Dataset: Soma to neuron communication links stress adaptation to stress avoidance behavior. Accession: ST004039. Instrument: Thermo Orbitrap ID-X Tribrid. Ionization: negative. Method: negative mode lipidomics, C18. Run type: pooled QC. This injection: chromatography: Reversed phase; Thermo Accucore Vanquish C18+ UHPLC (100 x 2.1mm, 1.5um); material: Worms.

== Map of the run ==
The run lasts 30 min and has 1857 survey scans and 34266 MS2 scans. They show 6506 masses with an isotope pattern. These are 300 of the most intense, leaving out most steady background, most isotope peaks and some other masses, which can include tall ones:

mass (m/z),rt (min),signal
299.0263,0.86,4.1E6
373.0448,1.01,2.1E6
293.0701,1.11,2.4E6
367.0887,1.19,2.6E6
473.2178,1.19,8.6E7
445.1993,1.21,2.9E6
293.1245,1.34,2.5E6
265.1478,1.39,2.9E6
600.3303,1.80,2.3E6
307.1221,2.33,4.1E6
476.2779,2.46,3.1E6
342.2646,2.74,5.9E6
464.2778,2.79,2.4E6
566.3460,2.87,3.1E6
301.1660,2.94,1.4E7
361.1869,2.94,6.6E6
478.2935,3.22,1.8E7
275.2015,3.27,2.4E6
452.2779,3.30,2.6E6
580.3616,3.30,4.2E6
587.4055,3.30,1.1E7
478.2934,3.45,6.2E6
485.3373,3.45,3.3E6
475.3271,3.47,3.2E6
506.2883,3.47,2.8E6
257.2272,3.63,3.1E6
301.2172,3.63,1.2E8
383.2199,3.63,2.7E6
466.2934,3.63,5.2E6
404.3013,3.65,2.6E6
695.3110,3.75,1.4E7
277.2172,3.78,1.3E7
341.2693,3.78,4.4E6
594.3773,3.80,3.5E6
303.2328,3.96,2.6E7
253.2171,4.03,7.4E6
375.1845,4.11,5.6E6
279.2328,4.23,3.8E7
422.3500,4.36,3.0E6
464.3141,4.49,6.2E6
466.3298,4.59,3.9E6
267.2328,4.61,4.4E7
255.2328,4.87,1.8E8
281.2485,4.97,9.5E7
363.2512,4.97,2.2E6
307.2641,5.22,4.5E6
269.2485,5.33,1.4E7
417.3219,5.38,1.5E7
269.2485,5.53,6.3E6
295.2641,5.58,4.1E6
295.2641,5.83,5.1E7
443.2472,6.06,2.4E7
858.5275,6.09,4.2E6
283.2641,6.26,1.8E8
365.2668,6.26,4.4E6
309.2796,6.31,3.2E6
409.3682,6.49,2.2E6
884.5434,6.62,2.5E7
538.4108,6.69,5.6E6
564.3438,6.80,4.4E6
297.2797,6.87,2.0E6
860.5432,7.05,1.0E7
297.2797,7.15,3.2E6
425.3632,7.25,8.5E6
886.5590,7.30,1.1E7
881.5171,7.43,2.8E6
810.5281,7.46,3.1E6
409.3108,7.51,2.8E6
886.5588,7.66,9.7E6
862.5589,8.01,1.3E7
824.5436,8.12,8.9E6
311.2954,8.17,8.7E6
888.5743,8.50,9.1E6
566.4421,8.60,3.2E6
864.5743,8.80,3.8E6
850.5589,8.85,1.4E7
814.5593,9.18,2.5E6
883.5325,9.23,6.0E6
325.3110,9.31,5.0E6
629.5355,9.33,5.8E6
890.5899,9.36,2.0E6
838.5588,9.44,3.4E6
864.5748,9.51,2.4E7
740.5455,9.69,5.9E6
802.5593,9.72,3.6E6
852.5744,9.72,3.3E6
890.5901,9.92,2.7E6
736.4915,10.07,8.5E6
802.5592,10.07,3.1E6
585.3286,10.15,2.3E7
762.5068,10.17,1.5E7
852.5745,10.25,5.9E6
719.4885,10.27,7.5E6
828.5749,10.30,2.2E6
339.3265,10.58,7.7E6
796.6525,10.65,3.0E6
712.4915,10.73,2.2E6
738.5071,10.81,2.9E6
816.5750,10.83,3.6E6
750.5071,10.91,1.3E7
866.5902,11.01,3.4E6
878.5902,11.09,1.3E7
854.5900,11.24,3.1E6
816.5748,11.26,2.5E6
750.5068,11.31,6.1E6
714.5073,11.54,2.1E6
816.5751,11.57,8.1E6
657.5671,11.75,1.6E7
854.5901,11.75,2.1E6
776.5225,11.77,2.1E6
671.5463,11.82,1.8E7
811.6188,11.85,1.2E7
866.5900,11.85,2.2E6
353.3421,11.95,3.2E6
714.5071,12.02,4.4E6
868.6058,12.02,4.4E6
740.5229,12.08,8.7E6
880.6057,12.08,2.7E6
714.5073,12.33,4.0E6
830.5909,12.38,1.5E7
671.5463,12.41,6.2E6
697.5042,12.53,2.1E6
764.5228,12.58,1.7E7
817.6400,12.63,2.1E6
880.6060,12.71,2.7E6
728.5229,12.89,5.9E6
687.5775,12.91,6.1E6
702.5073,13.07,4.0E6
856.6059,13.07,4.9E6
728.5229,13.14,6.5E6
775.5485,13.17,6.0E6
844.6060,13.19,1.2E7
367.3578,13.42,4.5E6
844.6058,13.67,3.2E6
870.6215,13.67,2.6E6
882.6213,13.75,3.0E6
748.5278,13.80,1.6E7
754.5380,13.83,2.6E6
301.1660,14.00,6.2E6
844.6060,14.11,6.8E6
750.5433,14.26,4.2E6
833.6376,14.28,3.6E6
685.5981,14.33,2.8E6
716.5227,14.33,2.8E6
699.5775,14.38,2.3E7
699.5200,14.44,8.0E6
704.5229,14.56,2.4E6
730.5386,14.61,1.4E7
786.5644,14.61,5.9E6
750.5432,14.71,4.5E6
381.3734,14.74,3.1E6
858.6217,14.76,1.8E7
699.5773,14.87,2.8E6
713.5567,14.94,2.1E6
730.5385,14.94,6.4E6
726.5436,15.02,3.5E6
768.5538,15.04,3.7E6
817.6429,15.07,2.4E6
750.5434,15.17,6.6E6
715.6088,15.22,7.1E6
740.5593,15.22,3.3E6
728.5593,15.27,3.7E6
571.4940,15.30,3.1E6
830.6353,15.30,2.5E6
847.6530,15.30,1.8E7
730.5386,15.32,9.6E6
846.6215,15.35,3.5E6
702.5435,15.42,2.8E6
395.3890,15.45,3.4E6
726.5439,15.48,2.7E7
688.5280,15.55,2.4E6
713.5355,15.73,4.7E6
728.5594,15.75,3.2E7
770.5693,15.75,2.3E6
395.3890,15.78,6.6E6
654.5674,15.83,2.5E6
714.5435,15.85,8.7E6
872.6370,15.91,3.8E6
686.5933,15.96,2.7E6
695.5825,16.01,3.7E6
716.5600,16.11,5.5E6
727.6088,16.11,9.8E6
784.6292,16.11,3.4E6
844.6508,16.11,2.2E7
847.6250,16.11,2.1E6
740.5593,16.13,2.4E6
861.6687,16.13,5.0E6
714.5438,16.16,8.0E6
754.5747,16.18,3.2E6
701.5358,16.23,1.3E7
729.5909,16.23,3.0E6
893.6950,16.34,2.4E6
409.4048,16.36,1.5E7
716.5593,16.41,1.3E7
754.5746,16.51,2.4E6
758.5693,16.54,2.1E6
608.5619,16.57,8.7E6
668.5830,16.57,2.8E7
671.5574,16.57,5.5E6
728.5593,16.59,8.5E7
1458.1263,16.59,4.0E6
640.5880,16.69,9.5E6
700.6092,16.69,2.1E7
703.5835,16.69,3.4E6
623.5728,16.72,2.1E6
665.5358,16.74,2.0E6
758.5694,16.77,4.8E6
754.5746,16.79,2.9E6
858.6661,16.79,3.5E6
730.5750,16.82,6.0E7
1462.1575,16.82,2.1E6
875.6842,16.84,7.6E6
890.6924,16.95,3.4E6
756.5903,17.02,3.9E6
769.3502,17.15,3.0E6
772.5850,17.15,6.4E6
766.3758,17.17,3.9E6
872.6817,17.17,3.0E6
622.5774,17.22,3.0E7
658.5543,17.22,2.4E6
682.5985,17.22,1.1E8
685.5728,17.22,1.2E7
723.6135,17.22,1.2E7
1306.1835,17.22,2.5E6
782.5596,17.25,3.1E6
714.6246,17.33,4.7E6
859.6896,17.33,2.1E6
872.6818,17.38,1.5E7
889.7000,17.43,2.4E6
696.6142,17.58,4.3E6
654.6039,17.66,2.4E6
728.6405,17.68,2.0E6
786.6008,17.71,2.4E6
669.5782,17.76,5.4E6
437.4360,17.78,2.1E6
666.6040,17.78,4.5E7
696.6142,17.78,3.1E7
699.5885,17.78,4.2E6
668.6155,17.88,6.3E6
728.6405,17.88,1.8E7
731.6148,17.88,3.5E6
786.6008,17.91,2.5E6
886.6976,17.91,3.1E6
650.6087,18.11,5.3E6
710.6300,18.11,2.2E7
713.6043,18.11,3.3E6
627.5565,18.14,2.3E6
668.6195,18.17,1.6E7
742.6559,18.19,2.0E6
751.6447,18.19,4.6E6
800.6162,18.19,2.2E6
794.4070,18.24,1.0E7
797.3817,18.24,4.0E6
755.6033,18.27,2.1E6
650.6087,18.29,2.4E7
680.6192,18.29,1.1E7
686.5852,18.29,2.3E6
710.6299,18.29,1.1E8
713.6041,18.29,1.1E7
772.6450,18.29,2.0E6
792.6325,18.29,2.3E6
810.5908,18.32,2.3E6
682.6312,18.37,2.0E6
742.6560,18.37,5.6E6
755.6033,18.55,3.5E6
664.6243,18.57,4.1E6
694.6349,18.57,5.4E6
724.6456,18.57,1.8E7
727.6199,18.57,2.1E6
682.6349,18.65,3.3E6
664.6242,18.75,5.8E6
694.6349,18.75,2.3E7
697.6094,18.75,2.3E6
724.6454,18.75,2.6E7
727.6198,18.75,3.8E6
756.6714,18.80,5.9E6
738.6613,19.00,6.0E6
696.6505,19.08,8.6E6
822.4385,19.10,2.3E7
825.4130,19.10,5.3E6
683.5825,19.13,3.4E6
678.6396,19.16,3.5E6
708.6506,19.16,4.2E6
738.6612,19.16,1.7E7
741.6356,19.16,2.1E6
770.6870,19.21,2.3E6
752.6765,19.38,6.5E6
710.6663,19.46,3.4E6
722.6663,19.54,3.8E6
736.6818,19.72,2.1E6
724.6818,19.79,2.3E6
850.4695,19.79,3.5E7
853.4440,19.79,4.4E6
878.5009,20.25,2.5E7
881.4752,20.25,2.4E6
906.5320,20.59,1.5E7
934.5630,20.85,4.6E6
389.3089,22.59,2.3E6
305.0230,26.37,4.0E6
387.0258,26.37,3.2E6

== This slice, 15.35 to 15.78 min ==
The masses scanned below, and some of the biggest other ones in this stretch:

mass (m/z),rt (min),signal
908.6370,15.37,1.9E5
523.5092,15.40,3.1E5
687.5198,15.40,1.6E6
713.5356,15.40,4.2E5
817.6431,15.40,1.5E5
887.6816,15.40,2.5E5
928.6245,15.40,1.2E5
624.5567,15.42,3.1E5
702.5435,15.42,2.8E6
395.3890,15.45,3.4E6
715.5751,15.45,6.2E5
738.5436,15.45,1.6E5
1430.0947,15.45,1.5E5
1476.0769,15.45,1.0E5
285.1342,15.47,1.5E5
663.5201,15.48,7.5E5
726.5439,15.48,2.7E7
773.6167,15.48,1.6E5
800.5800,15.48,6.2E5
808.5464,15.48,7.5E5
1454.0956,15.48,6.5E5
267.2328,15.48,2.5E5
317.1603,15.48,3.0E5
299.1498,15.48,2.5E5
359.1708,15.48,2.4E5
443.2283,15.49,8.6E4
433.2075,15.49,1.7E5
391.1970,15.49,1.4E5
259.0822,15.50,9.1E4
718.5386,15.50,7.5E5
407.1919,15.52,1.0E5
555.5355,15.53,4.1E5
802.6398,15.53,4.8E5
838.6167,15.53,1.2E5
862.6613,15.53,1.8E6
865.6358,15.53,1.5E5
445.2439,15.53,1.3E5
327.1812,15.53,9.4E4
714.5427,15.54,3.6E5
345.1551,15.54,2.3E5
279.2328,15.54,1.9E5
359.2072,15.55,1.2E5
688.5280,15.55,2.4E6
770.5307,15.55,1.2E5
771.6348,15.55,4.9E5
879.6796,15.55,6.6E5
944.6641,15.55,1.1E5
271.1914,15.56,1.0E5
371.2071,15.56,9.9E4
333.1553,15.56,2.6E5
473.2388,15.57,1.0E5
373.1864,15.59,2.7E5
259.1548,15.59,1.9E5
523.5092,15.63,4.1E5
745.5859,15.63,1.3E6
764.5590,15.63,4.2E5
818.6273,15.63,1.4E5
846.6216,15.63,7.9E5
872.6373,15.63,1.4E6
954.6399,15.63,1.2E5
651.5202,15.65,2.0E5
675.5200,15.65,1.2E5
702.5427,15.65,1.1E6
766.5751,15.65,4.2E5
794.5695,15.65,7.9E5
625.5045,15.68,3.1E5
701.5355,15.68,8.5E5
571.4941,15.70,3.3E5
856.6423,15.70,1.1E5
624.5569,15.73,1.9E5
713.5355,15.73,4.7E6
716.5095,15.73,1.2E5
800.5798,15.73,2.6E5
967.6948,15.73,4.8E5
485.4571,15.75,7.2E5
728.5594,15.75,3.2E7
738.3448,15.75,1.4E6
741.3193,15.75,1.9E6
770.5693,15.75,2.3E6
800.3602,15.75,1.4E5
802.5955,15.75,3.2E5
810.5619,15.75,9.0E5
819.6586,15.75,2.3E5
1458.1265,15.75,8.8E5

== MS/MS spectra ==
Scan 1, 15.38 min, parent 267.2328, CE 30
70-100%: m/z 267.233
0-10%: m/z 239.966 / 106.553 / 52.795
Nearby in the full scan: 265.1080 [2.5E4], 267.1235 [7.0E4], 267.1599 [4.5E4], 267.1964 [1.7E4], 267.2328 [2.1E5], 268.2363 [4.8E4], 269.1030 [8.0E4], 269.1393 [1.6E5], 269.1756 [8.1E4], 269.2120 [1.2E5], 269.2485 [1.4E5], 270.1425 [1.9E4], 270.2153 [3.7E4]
Ion formula probably C17H31O2-. A better scan would help confirm this.

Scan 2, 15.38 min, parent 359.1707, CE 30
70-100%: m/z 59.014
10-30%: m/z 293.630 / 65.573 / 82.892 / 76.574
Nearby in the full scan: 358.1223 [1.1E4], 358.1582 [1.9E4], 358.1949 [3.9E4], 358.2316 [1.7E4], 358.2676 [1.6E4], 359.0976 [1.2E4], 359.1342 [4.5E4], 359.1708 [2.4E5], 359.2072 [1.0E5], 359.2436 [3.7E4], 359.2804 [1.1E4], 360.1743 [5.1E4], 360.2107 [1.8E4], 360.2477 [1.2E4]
Composition C17H27O8-; not identified further. A better scan would help confirm this. (p = 0.96).
Fragment ions: 59.014 C2H3O2-

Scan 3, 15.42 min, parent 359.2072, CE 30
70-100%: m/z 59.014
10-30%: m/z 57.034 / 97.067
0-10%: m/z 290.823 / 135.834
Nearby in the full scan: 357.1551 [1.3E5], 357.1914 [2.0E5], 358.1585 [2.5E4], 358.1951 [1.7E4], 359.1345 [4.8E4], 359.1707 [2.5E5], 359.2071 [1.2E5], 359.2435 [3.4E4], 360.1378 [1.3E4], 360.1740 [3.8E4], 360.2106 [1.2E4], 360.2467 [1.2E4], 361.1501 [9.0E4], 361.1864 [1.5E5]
Ion formula probably C18H31O7-. (p = 0.89) The spectrum may be mixed.
Fragment ions: 57.034 C3H5O- | 59.014 C2H3O2- | 97.067 C6H9O-

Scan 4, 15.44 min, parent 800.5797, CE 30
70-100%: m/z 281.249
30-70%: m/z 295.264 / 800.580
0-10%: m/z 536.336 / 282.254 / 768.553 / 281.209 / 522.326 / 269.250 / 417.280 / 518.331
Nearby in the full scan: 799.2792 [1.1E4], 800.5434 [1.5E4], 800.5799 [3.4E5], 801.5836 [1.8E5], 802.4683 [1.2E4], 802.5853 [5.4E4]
C44H83NO9P-; most likely C44H84NO9P as [M-H]-. No structure assigned. (p = 0.94). Likely class: Glycerophospholipids.
Fragment ions: 281.249 C18H33O2- | 295.264 C19H35O2- | 536.336 C26H51NO8P- | 800.580 C44H83NO9P- (precursor)

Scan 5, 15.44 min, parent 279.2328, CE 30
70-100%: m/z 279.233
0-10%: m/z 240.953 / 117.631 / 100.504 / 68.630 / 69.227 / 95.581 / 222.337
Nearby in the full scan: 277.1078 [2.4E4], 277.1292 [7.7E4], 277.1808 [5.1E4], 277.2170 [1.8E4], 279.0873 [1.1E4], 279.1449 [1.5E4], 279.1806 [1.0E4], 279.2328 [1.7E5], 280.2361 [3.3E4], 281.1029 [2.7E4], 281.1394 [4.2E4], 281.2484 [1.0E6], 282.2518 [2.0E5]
Ion formula probably C18H31O2-. Possibly formed in the source.

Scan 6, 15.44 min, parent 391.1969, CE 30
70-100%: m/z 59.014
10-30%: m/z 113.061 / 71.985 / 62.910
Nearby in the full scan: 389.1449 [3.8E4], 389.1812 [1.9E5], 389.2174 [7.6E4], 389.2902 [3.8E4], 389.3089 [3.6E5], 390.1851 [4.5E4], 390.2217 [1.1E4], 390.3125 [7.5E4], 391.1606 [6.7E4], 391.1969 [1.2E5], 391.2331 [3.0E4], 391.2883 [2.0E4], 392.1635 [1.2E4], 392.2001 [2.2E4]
Ion formula probably C18H31O9-. (p = 0.84).
Fragment ions: 59.014 C2H3O2- | 113.061 C6H9O2-

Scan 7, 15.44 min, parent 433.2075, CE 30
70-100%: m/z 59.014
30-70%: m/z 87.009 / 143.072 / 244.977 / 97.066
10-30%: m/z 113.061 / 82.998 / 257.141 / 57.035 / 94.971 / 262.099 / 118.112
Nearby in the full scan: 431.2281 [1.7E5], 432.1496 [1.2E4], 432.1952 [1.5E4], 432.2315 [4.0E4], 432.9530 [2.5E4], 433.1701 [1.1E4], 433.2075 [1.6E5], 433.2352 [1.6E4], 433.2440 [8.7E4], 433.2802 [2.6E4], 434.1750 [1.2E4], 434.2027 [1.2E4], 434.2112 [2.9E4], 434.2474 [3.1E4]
Ion formula probably C20H33O10-. A better scan would help confirm this. (p = 0.85) The spectrum may be mixed.
Fragment ions: 57.035 C3H5O- | 59.014 C2H3O2- | 87.009 C3H3O3- | 97.066 C6H9O- | 113.061 C6H9O2- | 143.072 C7H11O3-

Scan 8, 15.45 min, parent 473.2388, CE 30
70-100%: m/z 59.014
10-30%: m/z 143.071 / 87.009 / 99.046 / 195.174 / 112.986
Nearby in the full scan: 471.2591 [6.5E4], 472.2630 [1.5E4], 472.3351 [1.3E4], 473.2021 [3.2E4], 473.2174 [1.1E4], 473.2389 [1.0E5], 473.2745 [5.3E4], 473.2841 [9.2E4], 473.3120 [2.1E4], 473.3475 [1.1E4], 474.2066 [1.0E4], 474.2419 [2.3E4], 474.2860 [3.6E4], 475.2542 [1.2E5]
Ion formula probably C23H37O10-. A better scan would help confirm this. (p = 0.84) The spectrum may be mixed.
Fragment ions: 59.014 C2H3O2- | 87.009 C3H3O3- | 99.046 C5H7O2- | 143.071 C7H11O3-

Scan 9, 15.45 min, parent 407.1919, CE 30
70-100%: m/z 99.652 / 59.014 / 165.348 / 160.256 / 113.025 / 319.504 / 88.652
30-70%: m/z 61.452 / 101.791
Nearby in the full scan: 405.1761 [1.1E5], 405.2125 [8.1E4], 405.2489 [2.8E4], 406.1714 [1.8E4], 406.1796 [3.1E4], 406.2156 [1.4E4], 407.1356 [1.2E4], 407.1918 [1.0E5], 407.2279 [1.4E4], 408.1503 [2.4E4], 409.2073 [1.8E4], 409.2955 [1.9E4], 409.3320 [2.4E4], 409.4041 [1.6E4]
Ion formula probably C18H31O10-. Another ion of the same compound would help confirm this. Some main peaks are unassigned, so the spectrum may be mixed.

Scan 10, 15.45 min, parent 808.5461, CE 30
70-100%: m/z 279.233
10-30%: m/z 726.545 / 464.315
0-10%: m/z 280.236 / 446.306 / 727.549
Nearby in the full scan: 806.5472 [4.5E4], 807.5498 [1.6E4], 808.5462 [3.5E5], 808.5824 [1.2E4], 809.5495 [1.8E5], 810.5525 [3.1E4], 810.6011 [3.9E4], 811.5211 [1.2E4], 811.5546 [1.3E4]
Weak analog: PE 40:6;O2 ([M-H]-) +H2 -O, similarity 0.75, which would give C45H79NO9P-.

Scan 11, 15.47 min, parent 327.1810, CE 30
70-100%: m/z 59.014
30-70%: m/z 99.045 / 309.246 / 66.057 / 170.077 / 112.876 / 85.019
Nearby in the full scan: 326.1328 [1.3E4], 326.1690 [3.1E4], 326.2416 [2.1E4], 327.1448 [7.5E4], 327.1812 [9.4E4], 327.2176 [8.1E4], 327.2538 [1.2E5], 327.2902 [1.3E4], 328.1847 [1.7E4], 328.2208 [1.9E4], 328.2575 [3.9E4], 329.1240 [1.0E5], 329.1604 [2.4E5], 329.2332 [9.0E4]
Ion formula probably C17H27O6-. The spectrum may be mixed.

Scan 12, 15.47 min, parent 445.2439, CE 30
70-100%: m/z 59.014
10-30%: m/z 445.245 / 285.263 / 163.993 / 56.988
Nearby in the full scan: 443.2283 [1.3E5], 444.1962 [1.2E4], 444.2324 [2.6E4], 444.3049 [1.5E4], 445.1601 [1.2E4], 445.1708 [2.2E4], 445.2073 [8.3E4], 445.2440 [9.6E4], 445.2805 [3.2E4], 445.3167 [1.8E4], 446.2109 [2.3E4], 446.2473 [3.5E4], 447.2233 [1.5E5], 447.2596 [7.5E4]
Ion formula probably C22H37O9-. A better scan would help confirm this. (p = 0.86) The spectrum may be mixed.
Fragment ions: 59.014 C2H3O2- | 445.245 C22H37O9- (precursor)

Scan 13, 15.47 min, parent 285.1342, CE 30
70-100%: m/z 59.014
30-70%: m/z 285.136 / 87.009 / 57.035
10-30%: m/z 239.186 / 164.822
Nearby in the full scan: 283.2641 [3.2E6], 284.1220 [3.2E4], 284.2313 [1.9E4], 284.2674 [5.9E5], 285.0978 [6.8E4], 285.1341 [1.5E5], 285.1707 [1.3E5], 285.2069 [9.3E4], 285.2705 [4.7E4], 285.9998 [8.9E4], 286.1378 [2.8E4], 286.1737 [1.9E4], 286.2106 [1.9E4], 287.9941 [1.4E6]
Composition C14H21O6-; not identified further. (p = 0.90).
Fragment ions: 57.035 C3H5O- | 59.014 C2H3O2- | 87.009 C3H3O3- | 285.136 C14H21O6- (precursor)

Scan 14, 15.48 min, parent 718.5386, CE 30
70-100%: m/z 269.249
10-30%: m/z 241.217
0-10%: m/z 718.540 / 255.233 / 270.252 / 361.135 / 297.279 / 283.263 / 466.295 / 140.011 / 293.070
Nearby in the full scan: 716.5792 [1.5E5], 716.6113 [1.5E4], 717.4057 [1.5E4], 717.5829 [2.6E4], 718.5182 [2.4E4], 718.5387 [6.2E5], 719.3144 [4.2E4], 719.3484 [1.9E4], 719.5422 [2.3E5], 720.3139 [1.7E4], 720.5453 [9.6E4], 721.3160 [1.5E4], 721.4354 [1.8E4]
Fragments are those of a phosphatidylethanolamine. Mass fits PE 17:0_17:0, C39H78NO8P, as [M-H]-.
Fragment ions: 241.217 C15H29O2- | 255.233 C16H31O2- | 269.249 C17H33O2- | 718.540 C39H77NO8P- (precursor)

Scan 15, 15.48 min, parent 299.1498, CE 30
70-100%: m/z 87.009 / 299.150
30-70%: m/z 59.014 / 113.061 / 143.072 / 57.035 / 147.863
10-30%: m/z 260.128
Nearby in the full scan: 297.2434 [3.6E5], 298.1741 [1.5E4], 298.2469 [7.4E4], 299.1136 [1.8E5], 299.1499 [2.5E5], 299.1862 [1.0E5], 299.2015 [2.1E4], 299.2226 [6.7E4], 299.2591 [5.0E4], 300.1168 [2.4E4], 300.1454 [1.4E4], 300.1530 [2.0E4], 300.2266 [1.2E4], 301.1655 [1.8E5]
Composition C15H23O6-; not identified further. (p = 0.98).
Fragment ions: 57.035 C3H5O- | 59.014 C2H3O2- | 87.009 C3H3O3- | 113.061 C6H9O2- | 143.072 C7H11O3- | 299.150 C15H23O6- (precursor)

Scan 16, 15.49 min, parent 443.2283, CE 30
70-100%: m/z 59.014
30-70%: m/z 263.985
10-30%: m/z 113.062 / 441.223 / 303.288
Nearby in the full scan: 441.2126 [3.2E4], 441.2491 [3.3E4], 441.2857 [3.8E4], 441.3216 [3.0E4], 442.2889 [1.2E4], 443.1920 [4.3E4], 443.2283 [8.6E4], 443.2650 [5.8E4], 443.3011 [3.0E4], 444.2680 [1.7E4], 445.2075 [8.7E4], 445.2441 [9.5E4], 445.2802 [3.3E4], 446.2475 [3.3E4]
Ion formula probably C22H35O9-. Another ion of the same compound would help confirm this. (p = 0.81) The spectrum may be mixed.
Fragment ions: 59.014 C2H3O2- | 113.062 C6H9O2-

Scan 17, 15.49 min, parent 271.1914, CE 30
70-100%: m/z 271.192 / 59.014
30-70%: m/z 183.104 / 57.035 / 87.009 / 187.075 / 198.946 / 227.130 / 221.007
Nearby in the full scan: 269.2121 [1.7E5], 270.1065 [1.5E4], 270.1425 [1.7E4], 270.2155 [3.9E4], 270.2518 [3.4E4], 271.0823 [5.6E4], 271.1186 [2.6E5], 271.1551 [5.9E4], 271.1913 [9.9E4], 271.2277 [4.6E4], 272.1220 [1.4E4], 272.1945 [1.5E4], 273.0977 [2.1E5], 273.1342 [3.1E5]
Composition C15H27O4-; not identified further. (p = 0.98).
Fragment ions: 57.035 C3H5O- | 59.014 C2H3O2- | 87.009 C3H3O3- | 227.130 C12H19O4- (C3H8 lost) | 271.192 C15H27O4- (precursor)

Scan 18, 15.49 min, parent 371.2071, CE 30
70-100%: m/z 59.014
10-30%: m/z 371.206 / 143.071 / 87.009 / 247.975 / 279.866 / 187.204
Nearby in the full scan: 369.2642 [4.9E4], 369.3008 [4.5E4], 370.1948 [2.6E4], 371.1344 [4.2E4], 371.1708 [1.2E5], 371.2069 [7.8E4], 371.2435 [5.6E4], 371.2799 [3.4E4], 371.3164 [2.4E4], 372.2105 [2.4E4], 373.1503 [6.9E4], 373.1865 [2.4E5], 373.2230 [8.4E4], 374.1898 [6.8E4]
Composition C19H31O7-; not identified further. (p = 0.96).
Fragment ions: 59.014 C2H3O2- | 87.009 C3H3O3- | 143.071 C7H11O3- | 371.206 C19H31O7- (precursor)

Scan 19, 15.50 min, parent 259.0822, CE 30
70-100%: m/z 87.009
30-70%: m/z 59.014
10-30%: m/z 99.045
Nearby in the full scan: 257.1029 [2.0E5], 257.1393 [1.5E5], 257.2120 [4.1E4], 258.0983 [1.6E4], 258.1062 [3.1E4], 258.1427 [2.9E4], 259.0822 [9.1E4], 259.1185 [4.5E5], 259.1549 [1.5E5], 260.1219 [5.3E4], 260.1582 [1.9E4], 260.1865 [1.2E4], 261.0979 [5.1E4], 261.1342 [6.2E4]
Composition C11H15O7-; not identified further. (p = 0.99).
Fragment ions: 59.014 C2H3O2- | 87.009 C3H3O3- | 99.045 C5H7O2-

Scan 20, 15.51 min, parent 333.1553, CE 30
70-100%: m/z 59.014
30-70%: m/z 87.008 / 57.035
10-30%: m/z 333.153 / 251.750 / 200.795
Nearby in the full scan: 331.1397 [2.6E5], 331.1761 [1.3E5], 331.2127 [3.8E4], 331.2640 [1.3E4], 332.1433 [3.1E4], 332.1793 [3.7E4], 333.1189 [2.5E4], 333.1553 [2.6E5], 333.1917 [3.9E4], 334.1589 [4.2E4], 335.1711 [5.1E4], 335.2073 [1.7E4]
Composition C15H25O8-; not identified further. (p = 0.98).
Fragment ions: 57.035 C3H5O- | 59.014 C2H3O2- | 87.008 C3H3O3- | 333.153 C15H25O8- (precursor)

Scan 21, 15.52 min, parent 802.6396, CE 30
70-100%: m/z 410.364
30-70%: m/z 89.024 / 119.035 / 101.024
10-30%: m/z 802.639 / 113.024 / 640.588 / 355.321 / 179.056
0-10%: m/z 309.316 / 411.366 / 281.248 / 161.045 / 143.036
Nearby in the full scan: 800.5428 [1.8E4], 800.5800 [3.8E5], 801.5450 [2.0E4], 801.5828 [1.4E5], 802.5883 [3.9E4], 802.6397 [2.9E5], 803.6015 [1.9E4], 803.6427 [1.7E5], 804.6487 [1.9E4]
[M-H]- of HexCer 39:0;O4, C45H89NO10. (p = 0.97).
Fragment ions: 89.024 C3H5O3- | 101.024 C4H5O3- | 113.024 C5H5O3- | 119.035 C4H7O4- | 143.036 C6H7O4- | 161.045 C6H9O5- | 179.056 C6H11O6- | 281.248 C18H33O2- | 309.316 C21H41O- | 355.321 C22H43O3- | 410.364 C25H48NO3- | 640.588 C39H78NO5- | 802.639 C45H88NO10- (precursor)

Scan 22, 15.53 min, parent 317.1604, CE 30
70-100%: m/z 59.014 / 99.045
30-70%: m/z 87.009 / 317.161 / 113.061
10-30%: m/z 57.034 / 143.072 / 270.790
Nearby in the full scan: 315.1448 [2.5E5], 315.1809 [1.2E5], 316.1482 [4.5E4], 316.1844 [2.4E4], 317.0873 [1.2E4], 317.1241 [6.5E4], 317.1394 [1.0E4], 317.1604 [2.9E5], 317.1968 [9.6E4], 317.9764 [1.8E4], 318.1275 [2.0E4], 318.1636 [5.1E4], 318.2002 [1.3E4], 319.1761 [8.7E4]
Composition C15H25O7-; not identified further. (p = 0.92).
Fragment ions: 57.034 C3H5O- | 59.014 C2H3O2- | 87.009 C3H3O3- | 99.045 C5H7O2- | 113.061 C6H9O2- | 143.072 C7H11O3- | 317.161 C15H25O7- (precursor)

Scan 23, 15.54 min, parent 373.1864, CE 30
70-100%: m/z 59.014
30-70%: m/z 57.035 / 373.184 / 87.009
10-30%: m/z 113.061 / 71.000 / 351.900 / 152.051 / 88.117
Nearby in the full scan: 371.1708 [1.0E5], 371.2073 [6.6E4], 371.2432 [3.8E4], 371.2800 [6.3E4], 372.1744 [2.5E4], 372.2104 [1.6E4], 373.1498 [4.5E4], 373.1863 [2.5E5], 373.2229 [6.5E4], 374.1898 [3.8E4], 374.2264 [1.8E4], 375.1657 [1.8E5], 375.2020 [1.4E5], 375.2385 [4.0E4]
Composition C18H29O8-; not identified further. (p = 0.98).
Fragment ions: 57.035 C3H5O- | 59.014 C2H3O2- | 87.009 C3H3O3- | 113.061 C6H9O2- | 373.184 C18H29O8- (precursor)

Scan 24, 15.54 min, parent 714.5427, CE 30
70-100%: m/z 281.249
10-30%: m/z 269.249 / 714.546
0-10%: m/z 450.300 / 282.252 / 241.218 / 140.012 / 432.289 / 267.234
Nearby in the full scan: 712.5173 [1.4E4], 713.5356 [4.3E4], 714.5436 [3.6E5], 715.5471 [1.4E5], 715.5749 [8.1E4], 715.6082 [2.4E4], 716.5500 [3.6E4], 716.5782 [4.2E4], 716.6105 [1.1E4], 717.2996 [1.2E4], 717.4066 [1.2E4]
C40H77NO7P-; most likely C40H78NO7P as [M-H]-. No structure assigned. (p = 0.98). Likely class: Glycerophospholipids.
Fragment ions: 140.012 C2H7NO4P- | 269.249 C17H33O2- | 281.249 C18H33O2- | 432.289 C22H43NO5P- | 450.300 C22H45NO6P- | 714.546 C40H77NO7P- (precursor)

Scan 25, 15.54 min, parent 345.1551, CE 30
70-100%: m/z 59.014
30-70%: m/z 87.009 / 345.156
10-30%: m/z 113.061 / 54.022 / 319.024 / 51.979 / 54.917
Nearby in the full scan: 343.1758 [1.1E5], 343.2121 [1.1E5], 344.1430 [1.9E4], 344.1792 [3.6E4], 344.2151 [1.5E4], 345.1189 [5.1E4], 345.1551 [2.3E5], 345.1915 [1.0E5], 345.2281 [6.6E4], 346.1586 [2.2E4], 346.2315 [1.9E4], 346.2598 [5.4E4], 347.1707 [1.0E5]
Composition C16H25O8-; not identified further. (p = 0.97).
Fragment ions: 59.014 C2H3O2- | 87.009 C3H3O3- | 113.061 C6H9O2- | 345.156 C16H25O8- (precursor)

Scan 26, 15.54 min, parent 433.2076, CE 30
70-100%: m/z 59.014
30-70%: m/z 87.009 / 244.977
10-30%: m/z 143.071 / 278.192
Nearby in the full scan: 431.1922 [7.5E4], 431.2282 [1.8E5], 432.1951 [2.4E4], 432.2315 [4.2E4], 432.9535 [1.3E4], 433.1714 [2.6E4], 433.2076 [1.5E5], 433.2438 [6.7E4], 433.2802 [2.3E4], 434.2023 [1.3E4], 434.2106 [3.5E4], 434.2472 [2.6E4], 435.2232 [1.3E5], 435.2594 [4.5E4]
Composition C20H33O10-; not identified further. Another ion of the same compound would help confirm this. (p = 0.96).
Fragment ions: 59.014 C2H3O2- | 87.009 C3H3O3- | 143.071 C7H11O3-

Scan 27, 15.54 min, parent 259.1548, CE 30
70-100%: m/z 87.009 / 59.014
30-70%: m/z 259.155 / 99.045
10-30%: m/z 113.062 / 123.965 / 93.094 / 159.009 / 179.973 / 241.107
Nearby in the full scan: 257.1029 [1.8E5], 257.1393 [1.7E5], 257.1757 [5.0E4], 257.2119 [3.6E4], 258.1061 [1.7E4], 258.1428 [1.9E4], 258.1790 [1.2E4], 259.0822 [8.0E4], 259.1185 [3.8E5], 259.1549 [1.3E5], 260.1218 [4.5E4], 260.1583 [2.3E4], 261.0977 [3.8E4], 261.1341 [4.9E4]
Composition C13H23O5-; not identified further. (p = 0.99).
Fragment ions: 59.014 C2H3O2- | 87.009 C3H3O3- | 99.045 C5H7O2- | 113.062 C6H9O2- | 259.155 C13H23O5- (precursor)

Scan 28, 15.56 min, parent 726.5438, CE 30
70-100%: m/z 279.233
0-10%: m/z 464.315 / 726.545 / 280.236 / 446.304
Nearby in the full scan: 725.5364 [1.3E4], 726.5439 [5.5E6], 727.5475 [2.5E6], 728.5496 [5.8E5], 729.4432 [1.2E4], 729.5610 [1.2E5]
C41H77NO7P-; most likely C41H78NO7P as [M-H]-. No structure assigned. (p = 1.00). Likely class: Glycerophospholipids.
Fragment ions: 279.233 C18H31O2- | 446.304 C23H45NO5P- | 464.315 C23H47NO6P- | 726.545 C41H77NO7P- (precursor)

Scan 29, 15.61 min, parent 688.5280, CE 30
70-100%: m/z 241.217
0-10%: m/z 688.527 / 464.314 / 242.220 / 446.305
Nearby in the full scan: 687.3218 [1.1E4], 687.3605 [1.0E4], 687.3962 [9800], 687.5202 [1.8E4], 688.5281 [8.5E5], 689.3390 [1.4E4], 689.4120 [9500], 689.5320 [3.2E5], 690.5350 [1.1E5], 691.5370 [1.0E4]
Composition C38H75NO7P-; not identified further. (p = 0.99). Likely class: Glycerophospholipids.
Fragment ions: 241.217 C15H29O2- | 464.314 C23H47NO6P- | 688.527 C38H75NO7P- (precursor)

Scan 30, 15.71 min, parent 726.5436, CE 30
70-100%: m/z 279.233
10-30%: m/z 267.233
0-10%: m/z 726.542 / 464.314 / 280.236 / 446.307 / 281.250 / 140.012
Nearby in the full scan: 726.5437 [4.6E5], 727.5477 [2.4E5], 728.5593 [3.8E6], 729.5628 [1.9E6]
C41H77NO7P-; most likely C41H78NO7P as [M-H]-. No structure assigned. (p = 0.98). Likely class: Glycerophospholipids.
Fragment ions: 267.233 C17H31O2- | 279.233 C18H31O2- | 464.314 C23H47NO6P- | 726.542 C41H77NO7P- (precursor)

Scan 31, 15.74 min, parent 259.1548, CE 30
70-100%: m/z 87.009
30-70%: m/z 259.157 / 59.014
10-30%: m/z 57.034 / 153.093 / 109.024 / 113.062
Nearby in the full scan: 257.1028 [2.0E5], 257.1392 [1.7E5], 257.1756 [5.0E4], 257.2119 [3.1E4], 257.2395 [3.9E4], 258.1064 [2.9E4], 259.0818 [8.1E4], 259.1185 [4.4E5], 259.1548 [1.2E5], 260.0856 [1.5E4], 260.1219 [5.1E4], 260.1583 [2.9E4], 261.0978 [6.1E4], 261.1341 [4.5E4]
Composition C13H23O5-; not identified further. (p = 0.99).
Fragment ions: 57.034 C3H5O- | 59.014 C2H3O2- | 87.009 C3H3O3- | 259.157 C13H23O5- (precursor)

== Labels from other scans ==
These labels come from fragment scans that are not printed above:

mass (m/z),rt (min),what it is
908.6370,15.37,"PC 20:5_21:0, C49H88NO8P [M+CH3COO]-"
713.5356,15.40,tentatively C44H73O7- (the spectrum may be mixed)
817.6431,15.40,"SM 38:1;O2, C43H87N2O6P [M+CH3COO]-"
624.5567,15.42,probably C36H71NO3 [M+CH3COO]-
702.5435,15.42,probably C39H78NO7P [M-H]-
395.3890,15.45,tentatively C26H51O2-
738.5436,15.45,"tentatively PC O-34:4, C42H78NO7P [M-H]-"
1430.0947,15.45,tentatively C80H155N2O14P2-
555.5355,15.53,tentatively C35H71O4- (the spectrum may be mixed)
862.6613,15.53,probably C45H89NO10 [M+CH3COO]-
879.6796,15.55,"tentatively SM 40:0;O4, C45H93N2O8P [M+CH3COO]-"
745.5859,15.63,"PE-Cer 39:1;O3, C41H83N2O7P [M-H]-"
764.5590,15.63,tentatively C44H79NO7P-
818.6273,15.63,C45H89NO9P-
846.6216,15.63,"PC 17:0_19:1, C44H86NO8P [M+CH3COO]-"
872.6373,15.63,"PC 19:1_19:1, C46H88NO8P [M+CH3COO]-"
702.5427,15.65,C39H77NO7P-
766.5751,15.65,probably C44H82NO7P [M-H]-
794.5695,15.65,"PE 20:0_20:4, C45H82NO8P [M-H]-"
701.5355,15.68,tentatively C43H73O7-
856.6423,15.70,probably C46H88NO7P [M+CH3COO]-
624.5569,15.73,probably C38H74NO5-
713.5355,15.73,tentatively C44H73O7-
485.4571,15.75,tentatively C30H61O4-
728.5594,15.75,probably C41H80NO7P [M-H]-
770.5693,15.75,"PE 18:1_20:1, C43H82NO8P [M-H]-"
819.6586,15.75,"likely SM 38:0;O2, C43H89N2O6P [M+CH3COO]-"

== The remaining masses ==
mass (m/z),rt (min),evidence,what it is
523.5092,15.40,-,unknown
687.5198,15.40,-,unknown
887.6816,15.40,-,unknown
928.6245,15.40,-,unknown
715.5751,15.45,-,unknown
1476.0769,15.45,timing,probably [2M+Na-2H]- of the molecule that gives 726.5439 (C41H78NO7P)
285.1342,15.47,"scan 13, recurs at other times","C14H21O6- (perhaps background, or a peak's tail)"
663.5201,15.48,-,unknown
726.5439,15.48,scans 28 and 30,probably C41H78NO7P [M-H]-
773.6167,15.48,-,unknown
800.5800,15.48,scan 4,probably C44H84NO9P [M-H]-
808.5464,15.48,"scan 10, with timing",probably [M-H+CH3COONa]- of the molecule that gives 726.5439 (C41H78NO7P)
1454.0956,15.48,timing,probably [2M-H]- of the molecule that gives 726.5439 (C41H78NO7P)
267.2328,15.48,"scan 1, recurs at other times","tentatively C17H31O2- (perhaps background, or a peak's tail)"
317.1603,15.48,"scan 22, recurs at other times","C15H25O7- (perhaps background, or a peak's tail)"
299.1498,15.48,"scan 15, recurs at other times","C15H23O6- (perhaps background, or a peak's tail)"
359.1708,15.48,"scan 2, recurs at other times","probably C17H27O8- (perhaps background, or a peak's tail)"
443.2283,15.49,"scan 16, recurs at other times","tentatively C22H35O9- (the spectrum may be mixed) (perhaps background, or a peak's tail)"
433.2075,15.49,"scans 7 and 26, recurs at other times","tentatively C20H33O10- (the spectrum may be mixed) (perhaps background, or a peak's tail)"
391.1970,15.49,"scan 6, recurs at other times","tentatively C18H31O9- (perhaps background, or a peak's tail)"
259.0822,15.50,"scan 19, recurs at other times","C11H15O7- (perhaps background, or a peak's tail)"
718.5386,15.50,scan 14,"PE 17:0_17:0, C39H78NO8P [M-H]-"
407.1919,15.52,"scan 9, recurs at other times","tentatively C18H31O10- (the spectrum may be mixed) (perhaps background, or a peak's tail)"
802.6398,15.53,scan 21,"HexCer 39:0;O4, C45H89NO10 [M-H]-"
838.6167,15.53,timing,probably [M+Cl]- of the molecule that gives 802.6398 (HexCer 39:0;O4)
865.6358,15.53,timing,probably [M+NO3]- of the molecule that gives 802.6398 (HexCer 39:0;O4)
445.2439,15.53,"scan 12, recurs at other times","tentatively C22H37O9- (the spectrum may be mixed) (perhaps background, or a peak's tail)"
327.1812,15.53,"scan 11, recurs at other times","tentatively C17H27O6- (the spectrum may be mixed) (perhaps background, or a peak's tail)"
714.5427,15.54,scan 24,probably C40H78NO7P [M-H]-
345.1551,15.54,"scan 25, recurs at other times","C16H25O8- (perhaps background, or a peak's tail)"
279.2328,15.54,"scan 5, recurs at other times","tentatively C18H31O2- (perhaps background, or a peak's tail)"
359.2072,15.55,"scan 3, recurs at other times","tentatively C18H31O7- (the spectrum may be mixed) (perhaps background, or a peak's tail)"
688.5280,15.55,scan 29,C38H75NO7P-
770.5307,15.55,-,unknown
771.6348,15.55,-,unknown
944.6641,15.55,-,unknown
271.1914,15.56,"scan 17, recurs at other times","C15H27O4- (perhaps background, or a peak's tail)"
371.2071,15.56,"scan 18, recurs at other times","C19H31O7- (perhaps background, or a peak's tail)"
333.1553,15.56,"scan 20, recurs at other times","C15H25O8- (perhaps background, or a peak's tail)"
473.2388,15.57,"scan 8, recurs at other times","tentatively C23H37O10- (the spectrum may be mixed) (perhaps background, or a peak's tail)"
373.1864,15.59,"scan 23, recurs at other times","C18H29O8- (perhaps background, or a peak's tail)"
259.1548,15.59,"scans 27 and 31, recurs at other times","C13H23O5- (perhaps background, or a peak's tail)"
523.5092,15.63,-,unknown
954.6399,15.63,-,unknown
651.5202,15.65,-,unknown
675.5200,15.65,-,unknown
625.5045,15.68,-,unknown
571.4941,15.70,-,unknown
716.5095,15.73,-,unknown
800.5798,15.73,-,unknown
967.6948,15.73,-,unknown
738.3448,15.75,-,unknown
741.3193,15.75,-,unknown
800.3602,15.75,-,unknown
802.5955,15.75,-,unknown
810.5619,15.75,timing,probably [M-H+CH3COONa]- of the molecule that gives 728.5594 (C41H80NO7P)
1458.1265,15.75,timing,probably [2M-H]- of the molecule that gives 728.5594 (C41H80NO7P)

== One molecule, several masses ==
- At 15.48 min, 4 masses probably come from one molecule, C41H78NO7P: 726.5439 [M-H]-, 808.5464 [M-H+CH3COONa]-, 1454.0956 [2M-H]- and 1476.0769 [2M+Na-2H]-.
- At 15.53 min, 3 masses probably come from one molecule, HexCer 39:0;O4 (C45H89NO10): 802.6398 [M-H]-, 838.6167 [M+Cl]- and 865.6358 [M+NO3]-.
- At 15.75 min, 3 masses probably come from one molecule, C41H80NO7P: 728.5594 [M-H]-, 810.5619 [M-H+CH3COONa]- and 1458.1265 [2M-H]-.